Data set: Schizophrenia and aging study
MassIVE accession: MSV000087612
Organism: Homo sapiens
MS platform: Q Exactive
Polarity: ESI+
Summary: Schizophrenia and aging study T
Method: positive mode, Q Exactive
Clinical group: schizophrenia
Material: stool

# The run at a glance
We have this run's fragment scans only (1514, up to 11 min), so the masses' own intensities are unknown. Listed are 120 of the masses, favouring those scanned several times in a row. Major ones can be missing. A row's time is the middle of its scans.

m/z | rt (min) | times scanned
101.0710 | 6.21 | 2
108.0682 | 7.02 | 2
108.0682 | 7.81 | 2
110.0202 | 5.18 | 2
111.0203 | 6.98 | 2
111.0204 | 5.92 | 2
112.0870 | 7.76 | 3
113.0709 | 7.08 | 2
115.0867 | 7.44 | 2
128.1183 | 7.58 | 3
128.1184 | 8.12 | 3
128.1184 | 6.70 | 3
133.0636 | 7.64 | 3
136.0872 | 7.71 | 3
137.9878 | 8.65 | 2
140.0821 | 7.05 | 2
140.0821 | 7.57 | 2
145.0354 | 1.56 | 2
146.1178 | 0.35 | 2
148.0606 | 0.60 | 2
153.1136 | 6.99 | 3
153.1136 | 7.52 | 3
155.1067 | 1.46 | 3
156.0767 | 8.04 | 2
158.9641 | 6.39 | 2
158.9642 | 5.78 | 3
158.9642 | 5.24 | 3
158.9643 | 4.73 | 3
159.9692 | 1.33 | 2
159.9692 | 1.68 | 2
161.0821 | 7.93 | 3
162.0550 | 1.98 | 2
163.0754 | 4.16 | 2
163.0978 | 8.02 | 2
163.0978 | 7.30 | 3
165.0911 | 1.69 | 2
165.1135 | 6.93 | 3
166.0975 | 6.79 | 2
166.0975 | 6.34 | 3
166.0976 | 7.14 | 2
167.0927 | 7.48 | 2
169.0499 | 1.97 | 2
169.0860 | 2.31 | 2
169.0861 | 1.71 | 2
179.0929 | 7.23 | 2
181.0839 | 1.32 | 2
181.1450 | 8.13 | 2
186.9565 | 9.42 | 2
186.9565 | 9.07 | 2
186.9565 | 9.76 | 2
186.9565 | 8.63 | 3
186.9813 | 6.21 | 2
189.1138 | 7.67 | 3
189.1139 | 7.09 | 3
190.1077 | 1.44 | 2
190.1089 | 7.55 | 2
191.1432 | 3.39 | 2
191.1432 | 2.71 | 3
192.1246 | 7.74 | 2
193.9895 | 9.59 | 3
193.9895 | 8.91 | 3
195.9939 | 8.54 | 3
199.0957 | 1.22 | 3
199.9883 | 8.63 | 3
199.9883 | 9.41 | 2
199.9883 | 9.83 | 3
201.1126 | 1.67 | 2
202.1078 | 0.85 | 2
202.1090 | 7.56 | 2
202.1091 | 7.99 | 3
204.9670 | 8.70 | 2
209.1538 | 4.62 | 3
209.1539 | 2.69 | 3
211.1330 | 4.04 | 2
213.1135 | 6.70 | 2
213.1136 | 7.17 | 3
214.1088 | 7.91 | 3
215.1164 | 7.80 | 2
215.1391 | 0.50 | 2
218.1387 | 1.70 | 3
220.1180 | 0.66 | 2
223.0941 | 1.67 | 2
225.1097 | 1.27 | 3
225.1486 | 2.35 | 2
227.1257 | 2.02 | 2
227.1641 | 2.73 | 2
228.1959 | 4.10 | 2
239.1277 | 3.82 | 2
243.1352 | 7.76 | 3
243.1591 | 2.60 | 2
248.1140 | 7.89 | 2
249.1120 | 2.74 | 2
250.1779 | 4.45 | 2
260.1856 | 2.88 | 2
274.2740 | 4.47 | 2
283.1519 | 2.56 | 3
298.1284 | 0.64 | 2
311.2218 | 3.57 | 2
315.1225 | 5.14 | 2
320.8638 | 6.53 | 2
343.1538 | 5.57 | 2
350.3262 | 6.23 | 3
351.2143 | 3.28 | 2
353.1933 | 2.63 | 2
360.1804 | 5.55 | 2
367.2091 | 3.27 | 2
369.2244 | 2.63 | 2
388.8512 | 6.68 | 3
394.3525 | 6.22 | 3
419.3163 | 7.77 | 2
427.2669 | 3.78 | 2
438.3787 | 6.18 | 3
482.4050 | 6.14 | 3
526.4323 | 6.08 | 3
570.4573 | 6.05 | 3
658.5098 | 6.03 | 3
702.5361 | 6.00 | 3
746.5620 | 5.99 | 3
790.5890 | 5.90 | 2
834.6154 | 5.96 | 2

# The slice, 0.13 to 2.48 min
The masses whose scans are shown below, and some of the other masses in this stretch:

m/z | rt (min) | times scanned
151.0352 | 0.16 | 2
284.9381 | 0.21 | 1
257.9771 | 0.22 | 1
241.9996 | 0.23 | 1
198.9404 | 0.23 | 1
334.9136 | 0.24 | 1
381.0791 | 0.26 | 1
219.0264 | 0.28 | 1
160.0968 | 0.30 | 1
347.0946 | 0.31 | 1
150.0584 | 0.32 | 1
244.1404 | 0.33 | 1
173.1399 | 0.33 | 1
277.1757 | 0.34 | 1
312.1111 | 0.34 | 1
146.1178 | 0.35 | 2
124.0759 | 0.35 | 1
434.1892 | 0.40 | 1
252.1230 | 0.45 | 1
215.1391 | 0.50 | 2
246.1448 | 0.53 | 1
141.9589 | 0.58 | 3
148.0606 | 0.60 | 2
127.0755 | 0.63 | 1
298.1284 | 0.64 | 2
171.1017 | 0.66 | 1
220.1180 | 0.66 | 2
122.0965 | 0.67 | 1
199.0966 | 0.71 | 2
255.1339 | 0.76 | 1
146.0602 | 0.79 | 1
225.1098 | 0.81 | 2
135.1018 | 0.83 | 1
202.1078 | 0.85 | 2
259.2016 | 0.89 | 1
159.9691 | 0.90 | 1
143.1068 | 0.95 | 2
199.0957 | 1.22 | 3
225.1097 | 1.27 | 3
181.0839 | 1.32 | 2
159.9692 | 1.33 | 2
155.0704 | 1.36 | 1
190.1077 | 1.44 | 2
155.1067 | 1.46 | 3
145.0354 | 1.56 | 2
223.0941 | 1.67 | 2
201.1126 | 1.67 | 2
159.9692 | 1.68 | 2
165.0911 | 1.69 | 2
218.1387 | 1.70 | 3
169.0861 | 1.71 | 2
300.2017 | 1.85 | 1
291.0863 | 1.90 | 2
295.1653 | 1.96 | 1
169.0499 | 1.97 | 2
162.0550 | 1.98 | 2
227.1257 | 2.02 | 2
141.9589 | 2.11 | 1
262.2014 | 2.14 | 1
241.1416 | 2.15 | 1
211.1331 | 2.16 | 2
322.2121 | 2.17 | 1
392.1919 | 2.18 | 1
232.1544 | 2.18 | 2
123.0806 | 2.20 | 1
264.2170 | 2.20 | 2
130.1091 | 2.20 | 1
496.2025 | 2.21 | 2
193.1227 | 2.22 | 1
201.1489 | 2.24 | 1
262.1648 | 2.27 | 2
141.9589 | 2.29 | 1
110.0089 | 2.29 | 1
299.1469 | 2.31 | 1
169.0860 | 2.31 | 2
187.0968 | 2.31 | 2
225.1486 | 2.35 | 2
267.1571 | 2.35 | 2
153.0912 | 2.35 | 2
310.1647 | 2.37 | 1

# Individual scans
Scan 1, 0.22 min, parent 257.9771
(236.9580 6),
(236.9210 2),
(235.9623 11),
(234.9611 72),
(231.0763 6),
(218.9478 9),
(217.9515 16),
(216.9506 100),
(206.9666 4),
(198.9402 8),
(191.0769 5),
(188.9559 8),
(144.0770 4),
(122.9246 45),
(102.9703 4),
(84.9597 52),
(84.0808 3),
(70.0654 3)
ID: Likely inorganic or metal-containing ion.

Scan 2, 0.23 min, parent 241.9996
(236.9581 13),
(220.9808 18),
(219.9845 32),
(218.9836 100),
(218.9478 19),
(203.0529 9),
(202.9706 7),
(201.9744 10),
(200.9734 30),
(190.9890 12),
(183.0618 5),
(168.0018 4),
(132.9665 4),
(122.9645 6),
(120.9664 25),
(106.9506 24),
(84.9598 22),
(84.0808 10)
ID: Likely inorganic or metal-containing ion.

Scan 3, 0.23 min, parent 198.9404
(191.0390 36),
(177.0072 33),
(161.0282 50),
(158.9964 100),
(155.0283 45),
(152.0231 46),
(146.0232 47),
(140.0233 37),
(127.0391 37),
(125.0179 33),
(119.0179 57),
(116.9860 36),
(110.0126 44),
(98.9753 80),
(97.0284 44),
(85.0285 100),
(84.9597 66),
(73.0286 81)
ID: No annotation.

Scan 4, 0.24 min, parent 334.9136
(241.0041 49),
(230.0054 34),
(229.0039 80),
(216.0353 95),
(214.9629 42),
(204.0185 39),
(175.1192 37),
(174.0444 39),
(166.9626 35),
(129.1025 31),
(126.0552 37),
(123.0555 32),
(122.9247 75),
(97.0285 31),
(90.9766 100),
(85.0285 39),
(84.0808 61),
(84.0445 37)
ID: Small ions: 126.0552 C6H8NO2+, 123.0555 C6H7N2O+, 85.0285 C4H5O2+, 84.0808 C5H10N+, 84.0445 C4H6NO+. Possible markers: 84.0808 (lysine or pipecolate immonium), 84.0445 (glutamate or glutamine fragment).

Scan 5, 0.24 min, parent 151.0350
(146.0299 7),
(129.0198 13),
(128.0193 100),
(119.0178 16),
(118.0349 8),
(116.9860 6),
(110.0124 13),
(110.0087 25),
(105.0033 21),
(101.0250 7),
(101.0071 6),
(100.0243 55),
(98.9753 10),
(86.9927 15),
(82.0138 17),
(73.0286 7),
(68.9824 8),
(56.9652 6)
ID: Probably not a sample metabolite as such: magnesium adduct ion, MgC5H7N2O2+. This scan alone may not settle the call.

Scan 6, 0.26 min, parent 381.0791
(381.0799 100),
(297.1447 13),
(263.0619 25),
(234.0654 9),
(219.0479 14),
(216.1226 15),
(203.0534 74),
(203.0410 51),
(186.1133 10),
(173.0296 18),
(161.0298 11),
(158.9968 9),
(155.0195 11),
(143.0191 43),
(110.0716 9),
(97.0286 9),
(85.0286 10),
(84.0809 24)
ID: Small ions: 110.0716 C5H8N3+, 97.0286 C5H5O2+, 85.0286 C4H5O2+, 84.0809 C5H10N+. Possible markers: 84.0809 (lysine or pipecolate immonium).

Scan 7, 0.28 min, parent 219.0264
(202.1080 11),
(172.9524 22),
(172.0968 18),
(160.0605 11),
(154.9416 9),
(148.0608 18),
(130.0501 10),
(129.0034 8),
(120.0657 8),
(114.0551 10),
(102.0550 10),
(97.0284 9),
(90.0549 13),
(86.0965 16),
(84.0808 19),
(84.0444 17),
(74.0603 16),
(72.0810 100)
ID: Small ions: 130.0501 C5H8NO3+, 102.0550 C4H8NO2+, 90.0549 C3H8NO2+, 84.0444 C4H6NO+, 74.0603 C3H8NO+. Possible markers: 84.0444 (glutamate or glutamine fragment).

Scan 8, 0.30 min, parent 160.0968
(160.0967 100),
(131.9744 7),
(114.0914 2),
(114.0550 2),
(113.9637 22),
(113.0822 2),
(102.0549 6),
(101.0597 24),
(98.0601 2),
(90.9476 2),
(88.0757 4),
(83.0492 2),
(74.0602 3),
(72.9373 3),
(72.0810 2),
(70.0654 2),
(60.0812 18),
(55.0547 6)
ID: Peaks explained: 102.0549 C4H8NO2+, 101.0597 C5H9O2+, 88.0757 C4H10NO+, 74.0602 C3H8NO+, 60.0812 C3H10N+, 55.0547 C4H7+. Ion C7H14NO3+, likely [M+H]+ of C7H13NO3; structure open.

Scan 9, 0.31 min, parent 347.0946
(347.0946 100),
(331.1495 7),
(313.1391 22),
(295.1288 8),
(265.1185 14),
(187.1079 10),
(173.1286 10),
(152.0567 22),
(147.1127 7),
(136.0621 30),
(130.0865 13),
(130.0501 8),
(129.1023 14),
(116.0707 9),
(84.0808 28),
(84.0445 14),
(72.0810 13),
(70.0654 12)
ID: Small ions: 136.0621 C5H6N5+, 129.1023 C6H13N2O+, 84.0808 C5H10N+, 84.0445 C4H6NO+, 72.0810 C4H10N+. Possible markers: 136.0621 (protonated adenine), 84.0808 (lysine or pipecolate immonium), 84.0445 (glutamate or glutamine fragment).

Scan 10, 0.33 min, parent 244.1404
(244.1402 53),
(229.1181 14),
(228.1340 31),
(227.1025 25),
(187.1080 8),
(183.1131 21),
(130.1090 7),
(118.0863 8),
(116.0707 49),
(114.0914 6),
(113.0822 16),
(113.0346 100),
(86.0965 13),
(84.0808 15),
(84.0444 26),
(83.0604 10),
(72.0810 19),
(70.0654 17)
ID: Small ions: 113.0822 C4H9N4+, 113.0346 C4H5N2O2+, 84.0444 C4H6NO+, 72.0810 C4H10N+, 70.0654 C4H8N+. Possible markers: 84.0444 (glutamate or glutamine fragment), 70.0654 (proline immonium).

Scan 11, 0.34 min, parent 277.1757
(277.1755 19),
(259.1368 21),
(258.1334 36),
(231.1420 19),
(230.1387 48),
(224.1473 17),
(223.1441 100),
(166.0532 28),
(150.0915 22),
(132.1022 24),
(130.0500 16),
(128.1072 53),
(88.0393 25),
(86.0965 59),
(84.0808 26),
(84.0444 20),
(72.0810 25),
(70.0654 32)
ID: Ion C12H25N2O5+, likely [M+H]+ of C12H24N2O5; structure open. This scan alone may not settle the call.
Candidates for C12H24N2O5 [M+H]+, with the chance of each:
- CC(=O)NCCCCCNCC(=O)C(O)C(O)CO (in silico), p=10%
- not listed, p=90%

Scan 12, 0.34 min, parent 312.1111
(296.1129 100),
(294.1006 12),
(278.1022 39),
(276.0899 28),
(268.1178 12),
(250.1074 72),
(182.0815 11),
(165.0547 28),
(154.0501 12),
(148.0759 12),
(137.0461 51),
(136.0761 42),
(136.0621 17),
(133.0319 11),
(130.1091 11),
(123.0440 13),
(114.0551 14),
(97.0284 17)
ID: Losses from the precursor: H2O to 294.1006, 2 H2O to 276.0899. Small ions: 137.0461 C5H5N4O+, 136.0761 C8H10NO+, 136.0621 C5H6N5+, 114.0551 C5H8NO2+, 97.0284 C5H5O2+. Possible markers: 136.0761 (tyrosine immonium), 136.0621 (protonated adenine).

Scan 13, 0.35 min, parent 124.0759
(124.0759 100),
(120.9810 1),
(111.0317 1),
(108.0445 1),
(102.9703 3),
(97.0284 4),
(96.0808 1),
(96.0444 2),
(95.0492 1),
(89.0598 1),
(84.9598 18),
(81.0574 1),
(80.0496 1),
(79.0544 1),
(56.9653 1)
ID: Composition C7H10NO+; not identified further. This scan alone may not settle the call.

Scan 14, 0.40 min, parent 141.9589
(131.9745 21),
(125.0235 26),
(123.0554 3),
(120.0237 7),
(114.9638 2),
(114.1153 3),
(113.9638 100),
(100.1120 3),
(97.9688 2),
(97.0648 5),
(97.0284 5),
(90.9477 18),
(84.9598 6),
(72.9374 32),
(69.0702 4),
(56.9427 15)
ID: Likely inorganic or metal-containing ion.

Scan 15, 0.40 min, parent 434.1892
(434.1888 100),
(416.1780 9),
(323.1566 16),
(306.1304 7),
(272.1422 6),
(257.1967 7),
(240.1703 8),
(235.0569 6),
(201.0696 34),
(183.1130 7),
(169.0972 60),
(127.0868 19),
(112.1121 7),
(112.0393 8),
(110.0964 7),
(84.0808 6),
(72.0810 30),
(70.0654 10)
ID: Assigned ions: 169.0972 C8H13N2O2+, 127.0868 C6H11N2O+, 72.0810 C4H10N+. Ion C17H32N5O4S2+, likely [M+H]+ of C17H31N5O4S2; structure open. Likely class: Carboxylic acids and derivatives.

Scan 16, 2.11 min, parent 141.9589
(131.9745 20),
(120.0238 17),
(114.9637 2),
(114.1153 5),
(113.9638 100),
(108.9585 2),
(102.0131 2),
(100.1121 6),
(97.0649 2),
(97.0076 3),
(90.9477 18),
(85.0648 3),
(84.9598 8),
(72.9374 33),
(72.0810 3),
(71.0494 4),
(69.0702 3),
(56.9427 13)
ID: Likely inorganic or metal-containing ion.

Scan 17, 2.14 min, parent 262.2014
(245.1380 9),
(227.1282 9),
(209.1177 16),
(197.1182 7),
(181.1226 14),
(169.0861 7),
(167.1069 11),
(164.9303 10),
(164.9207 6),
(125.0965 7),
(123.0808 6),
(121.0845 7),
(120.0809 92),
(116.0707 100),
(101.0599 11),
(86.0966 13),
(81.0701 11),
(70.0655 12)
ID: Fragments: 181.1226 C11H17O2+, 120.0809 C8H10N+, 116.0707 C5H10NO2+, 86.0966 C5H12N+, 81.0701 C6H9+, 70.0655 C4H8N+. Ion C13H28NO4+, likely [M+H]+ of C13H27NO4; structure open. Likely class: Carboxylic acids and derivatives.

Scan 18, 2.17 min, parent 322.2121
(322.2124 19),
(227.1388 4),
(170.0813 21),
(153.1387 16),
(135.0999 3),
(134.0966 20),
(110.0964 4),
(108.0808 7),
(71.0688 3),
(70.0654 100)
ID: Fragment formulas: 170.0813 C8H12NO3+, 153.1387 C9H17N2+, 134.0966 C9H12N+, 70.0654 C4H8N+. Best ion formula, uncertain: C17H28N3O3+.

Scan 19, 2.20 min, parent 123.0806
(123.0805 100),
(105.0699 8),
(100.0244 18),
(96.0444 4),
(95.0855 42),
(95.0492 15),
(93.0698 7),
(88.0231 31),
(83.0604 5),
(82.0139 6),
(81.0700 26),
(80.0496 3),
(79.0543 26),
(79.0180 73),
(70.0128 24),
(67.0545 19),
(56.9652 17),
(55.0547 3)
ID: Assigned product ions: 95.0855 C7H11+, 95.0492 C6H7O+, 81.0700 C6H9+, 79.0543 C6H7+, 79.0180 C5H3O+, 67.0545 C5H7+. Ion C8H11O+, likely [M+H]+ of C8H10O; structure open.

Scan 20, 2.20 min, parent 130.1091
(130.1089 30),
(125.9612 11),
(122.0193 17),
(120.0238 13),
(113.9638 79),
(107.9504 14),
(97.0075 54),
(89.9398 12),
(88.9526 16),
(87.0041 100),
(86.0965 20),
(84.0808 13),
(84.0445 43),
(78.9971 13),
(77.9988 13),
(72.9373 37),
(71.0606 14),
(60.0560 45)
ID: Ion C4H12N5+, likely [M+H]+ of C4H11N5; structure open. Some main peaks are unassigned, so the spectrum may be mixed.

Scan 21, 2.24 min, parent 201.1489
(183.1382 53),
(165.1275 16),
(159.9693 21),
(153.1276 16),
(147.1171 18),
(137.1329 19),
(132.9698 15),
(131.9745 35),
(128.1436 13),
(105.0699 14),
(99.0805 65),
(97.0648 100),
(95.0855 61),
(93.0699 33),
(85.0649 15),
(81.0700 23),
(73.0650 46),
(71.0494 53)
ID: Fragments: 99.0805 C6H11O+, 97.0648 C6H9O+, 95.0855 C7H11+. Composition C11H21O3+; not identified further.

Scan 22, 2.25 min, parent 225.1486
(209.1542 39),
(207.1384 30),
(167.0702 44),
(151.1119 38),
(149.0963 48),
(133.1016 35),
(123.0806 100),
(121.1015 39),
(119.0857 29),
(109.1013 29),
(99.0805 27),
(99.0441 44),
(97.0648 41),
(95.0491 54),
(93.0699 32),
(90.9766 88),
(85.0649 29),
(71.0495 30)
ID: Peaks explained: 123.0806 C8H11O+, 95.0491 C6H7O+. Ion C13H21O3+, likely [M+H]+ of C13H20O3; structure open.

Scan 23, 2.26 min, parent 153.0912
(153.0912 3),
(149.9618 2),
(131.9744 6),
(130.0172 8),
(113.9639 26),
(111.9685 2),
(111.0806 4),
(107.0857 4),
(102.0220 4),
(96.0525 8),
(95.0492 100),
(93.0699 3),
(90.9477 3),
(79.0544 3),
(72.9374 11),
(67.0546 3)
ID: Assigned product ions: 107.0857 C8H11+, 95.0492 C6H7O+. Ion C9H13O2+, likely [M+H]+ of C9H12O2; structure open.

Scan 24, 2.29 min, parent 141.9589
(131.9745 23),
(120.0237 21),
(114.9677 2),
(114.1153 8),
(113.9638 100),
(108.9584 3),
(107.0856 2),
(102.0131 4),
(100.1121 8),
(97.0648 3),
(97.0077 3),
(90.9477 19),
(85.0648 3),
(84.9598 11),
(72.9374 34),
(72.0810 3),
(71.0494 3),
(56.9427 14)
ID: Likely inorganic or metal-containing ion.

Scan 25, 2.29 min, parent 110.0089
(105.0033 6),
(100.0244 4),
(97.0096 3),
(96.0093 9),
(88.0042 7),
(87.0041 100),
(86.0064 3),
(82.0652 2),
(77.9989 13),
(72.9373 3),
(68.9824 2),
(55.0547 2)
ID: Probably not a sample metabolite as such: magnesium adduct ion, MgC3H4NO2+.

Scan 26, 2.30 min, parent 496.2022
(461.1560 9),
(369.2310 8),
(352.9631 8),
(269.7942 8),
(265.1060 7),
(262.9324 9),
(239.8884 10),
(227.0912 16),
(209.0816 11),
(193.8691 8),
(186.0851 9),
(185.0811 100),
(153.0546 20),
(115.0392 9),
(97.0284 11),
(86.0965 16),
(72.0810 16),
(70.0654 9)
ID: [M+NH4]+ of C20H30O13; a weak lead is COc1cc(OC2OC(COC3OCC(O)C(O)C3O)C(O)C(O)C2O)cc(OC)c1OC or something close to it.

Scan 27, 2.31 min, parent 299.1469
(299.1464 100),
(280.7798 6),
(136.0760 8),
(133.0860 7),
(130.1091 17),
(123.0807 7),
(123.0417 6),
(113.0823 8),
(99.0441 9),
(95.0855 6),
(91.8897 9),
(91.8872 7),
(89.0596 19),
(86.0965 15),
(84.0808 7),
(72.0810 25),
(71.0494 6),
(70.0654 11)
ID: Small ions: 99.0441 C5H7O2+, 89.0596 C4H9O2+, 86.0965 C5H12N+, 72.0810 C4H10N+, 70.0654 C4H8N+. Possible markers: 89.0596 (polyethylene glycol unit), 86.0965 (leucine or isoleucine immonium), 70.0654 (proline immonium).

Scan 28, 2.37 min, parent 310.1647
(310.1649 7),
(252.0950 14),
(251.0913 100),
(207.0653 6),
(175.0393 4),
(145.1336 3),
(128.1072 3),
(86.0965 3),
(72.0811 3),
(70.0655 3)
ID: Assigned product ions: 251.0913 C13H15O5+, 207.0653 C11H11O4+. Best structure, with high confidence: Sinapine, COc1cc(C=CC(=O)OCC[N+](C)(C)C)cc(OC)c1O (C16H24NO5, [M]+). Likely class: Cinnamic acids and derivatives.
Candidates for C16H24NO5 [M]+, with the chance of each:
- Sinapine, COc1cc(C=CC(=O)OCC[N+](C)(C)C)cc(OC)c1O, p=93%
- not listed, p=7%

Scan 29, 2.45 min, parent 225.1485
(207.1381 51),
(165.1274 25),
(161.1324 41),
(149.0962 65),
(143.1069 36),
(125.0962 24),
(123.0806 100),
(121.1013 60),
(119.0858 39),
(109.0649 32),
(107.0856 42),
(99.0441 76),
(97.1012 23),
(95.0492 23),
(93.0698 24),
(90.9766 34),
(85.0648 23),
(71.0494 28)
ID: Peaks explained: 207.1381 C13H19O2+, 149.0962 C10H13O+, 123.0806 C8H11O+, 121.1013 C9H13+, 107.0856 C8H11+, 99.0441 C5H7O2+. Composition C13H21O3+; not identified further.

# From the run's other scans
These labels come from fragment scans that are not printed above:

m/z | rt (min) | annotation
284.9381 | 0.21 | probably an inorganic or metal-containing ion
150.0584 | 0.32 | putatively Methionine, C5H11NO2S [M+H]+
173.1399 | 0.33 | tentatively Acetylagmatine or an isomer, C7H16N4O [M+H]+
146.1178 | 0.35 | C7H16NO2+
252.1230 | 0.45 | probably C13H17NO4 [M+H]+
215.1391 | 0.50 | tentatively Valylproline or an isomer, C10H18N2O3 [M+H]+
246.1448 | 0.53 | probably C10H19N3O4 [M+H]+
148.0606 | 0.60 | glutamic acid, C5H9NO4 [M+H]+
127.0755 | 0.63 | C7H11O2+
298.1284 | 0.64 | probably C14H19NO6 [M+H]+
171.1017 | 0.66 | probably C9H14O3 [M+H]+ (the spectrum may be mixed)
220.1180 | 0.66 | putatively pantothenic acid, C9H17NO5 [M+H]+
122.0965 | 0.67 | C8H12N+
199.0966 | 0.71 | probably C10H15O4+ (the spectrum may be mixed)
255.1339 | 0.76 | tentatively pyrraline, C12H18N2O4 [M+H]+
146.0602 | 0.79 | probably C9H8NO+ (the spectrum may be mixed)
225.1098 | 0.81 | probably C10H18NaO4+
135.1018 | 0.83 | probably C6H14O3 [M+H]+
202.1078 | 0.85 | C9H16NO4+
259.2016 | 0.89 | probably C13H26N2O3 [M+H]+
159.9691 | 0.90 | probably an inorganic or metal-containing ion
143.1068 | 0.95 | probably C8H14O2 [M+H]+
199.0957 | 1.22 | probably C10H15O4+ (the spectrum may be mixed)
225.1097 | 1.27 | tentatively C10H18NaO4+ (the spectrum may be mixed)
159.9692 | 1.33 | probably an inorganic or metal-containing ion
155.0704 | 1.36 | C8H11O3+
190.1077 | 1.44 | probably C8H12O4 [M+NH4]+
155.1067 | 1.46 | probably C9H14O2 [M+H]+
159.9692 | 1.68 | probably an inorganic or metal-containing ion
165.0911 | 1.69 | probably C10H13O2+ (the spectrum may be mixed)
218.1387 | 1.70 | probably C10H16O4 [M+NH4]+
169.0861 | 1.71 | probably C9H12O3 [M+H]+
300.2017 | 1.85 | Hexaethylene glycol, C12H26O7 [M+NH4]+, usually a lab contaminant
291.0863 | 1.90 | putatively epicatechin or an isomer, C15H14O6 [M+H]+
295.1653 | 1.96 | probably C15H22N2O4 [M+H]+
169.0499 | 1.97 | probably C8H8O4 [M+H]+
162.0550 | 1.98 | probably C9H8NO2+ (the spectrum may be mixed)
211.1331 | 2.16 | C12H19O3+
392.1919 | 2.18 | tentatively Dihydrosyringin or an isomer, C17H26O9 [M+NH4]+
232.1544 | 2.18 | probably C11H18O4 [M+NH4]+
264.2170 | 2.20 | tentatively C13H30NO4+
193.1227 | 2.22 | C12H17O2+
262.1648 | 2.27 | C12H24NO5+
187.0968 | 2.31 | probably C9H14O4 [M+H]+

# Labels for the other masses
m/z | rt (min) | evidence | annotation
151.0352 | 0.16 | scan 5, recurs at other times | probably a magnesium adduct ion (perhaps background, or a peak's tail)
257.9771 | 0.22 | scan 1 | probably an inorganic or metal-containing ion
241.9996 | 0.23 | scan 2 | probably an inorganic or metal-containing ion
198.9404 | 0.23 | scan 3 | unlabelled
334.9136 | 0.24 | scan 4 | unlabelled
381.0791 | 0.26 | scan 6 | unlabelled
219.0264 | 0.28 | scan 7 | unlabelled
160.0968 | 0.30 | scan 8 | probably C7H13NO3 [M+H]+
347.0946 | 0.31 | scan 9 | unlabelled
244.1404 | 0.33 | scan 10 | unlabelled
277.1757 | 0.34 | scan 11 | probably C12H24N2O5 [M+H]+
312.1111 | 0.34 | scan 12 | unlabelled
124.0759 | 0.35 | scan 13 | probably C7H10NO+
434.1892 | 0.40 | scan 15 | probably C17H31N5O4S2 [M+H]+
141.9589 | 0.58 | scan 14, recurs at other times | probably an inorganic or metal-containing ion (perhaps background, or a peak's tail)
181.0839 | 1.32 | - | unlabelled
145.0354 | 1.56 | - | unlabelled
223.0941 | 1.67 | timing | probably [M+Na]+ of the molecule that gives 218.1387 (C10H16O4)
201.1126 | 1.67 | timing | probably [M+H]+ of the molecule that gives 218.1387 (C10H16O4)
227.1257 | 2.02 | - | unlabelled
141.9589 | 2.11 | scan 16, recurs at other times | probably an inorganic or metal-containing ion (perhaps background, or a peak's tail)
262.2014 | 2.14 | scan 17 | probably C13H27NO4 [M+H]+
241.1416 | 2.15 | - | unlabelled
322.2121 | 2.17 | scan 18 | tentatively C17H28N3O3+
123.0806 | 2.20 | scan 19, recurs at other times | probably C8H10O [M+H]+ (perhaps background, or a peak's tail)
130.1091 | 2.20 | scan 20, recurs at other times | probably C4H11N5 [M+H]+ (the spectrum may be mixed) (perhaps background, or a peak's tail)
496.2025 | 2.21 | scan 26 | tentatively COc1cc(OC2OC(COC3OCC(O)C(O)C3O)C(O)C(O)C2O)cc(OC)c1OC or an isomer, C20H30O13 [M+NH4]+
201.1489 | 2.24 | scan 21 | C11H21O3+
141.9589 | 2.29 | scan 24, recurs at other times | probably an inorganic or metal-containing ion (perhaps background, or a peak's tail)
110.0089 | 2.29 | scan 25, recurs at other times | probably a magnesium adduct ion (perhaps background, or a peak's tail)
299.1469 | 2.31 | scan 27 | unlabelled
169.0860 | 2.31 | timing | probably [M+H-H2O]+ of the molecule that gives 187.0968 (C9H14O4)
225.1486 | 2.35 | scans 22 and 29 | probably C13H20O3 [M+H]+
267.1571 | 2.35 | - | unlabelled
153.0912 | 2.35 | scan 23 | probably C9H12O2 [M+H]+
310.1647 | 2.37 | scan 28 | Sinapine, C16H24NO5 [M]+

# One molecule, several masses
- At 1.70 min, 3 masses probably come from one molecule, C10H16O4: 218.1387 [M+NH4]+, 201.1126 [M+H]+ and 223.0941 [M+Na]+.
- At 2.31 min, 2 masses probably come from one molecule, C9H14O4: 187.0968 [M+H]+ and 169.0860 [M+H-H2O]+.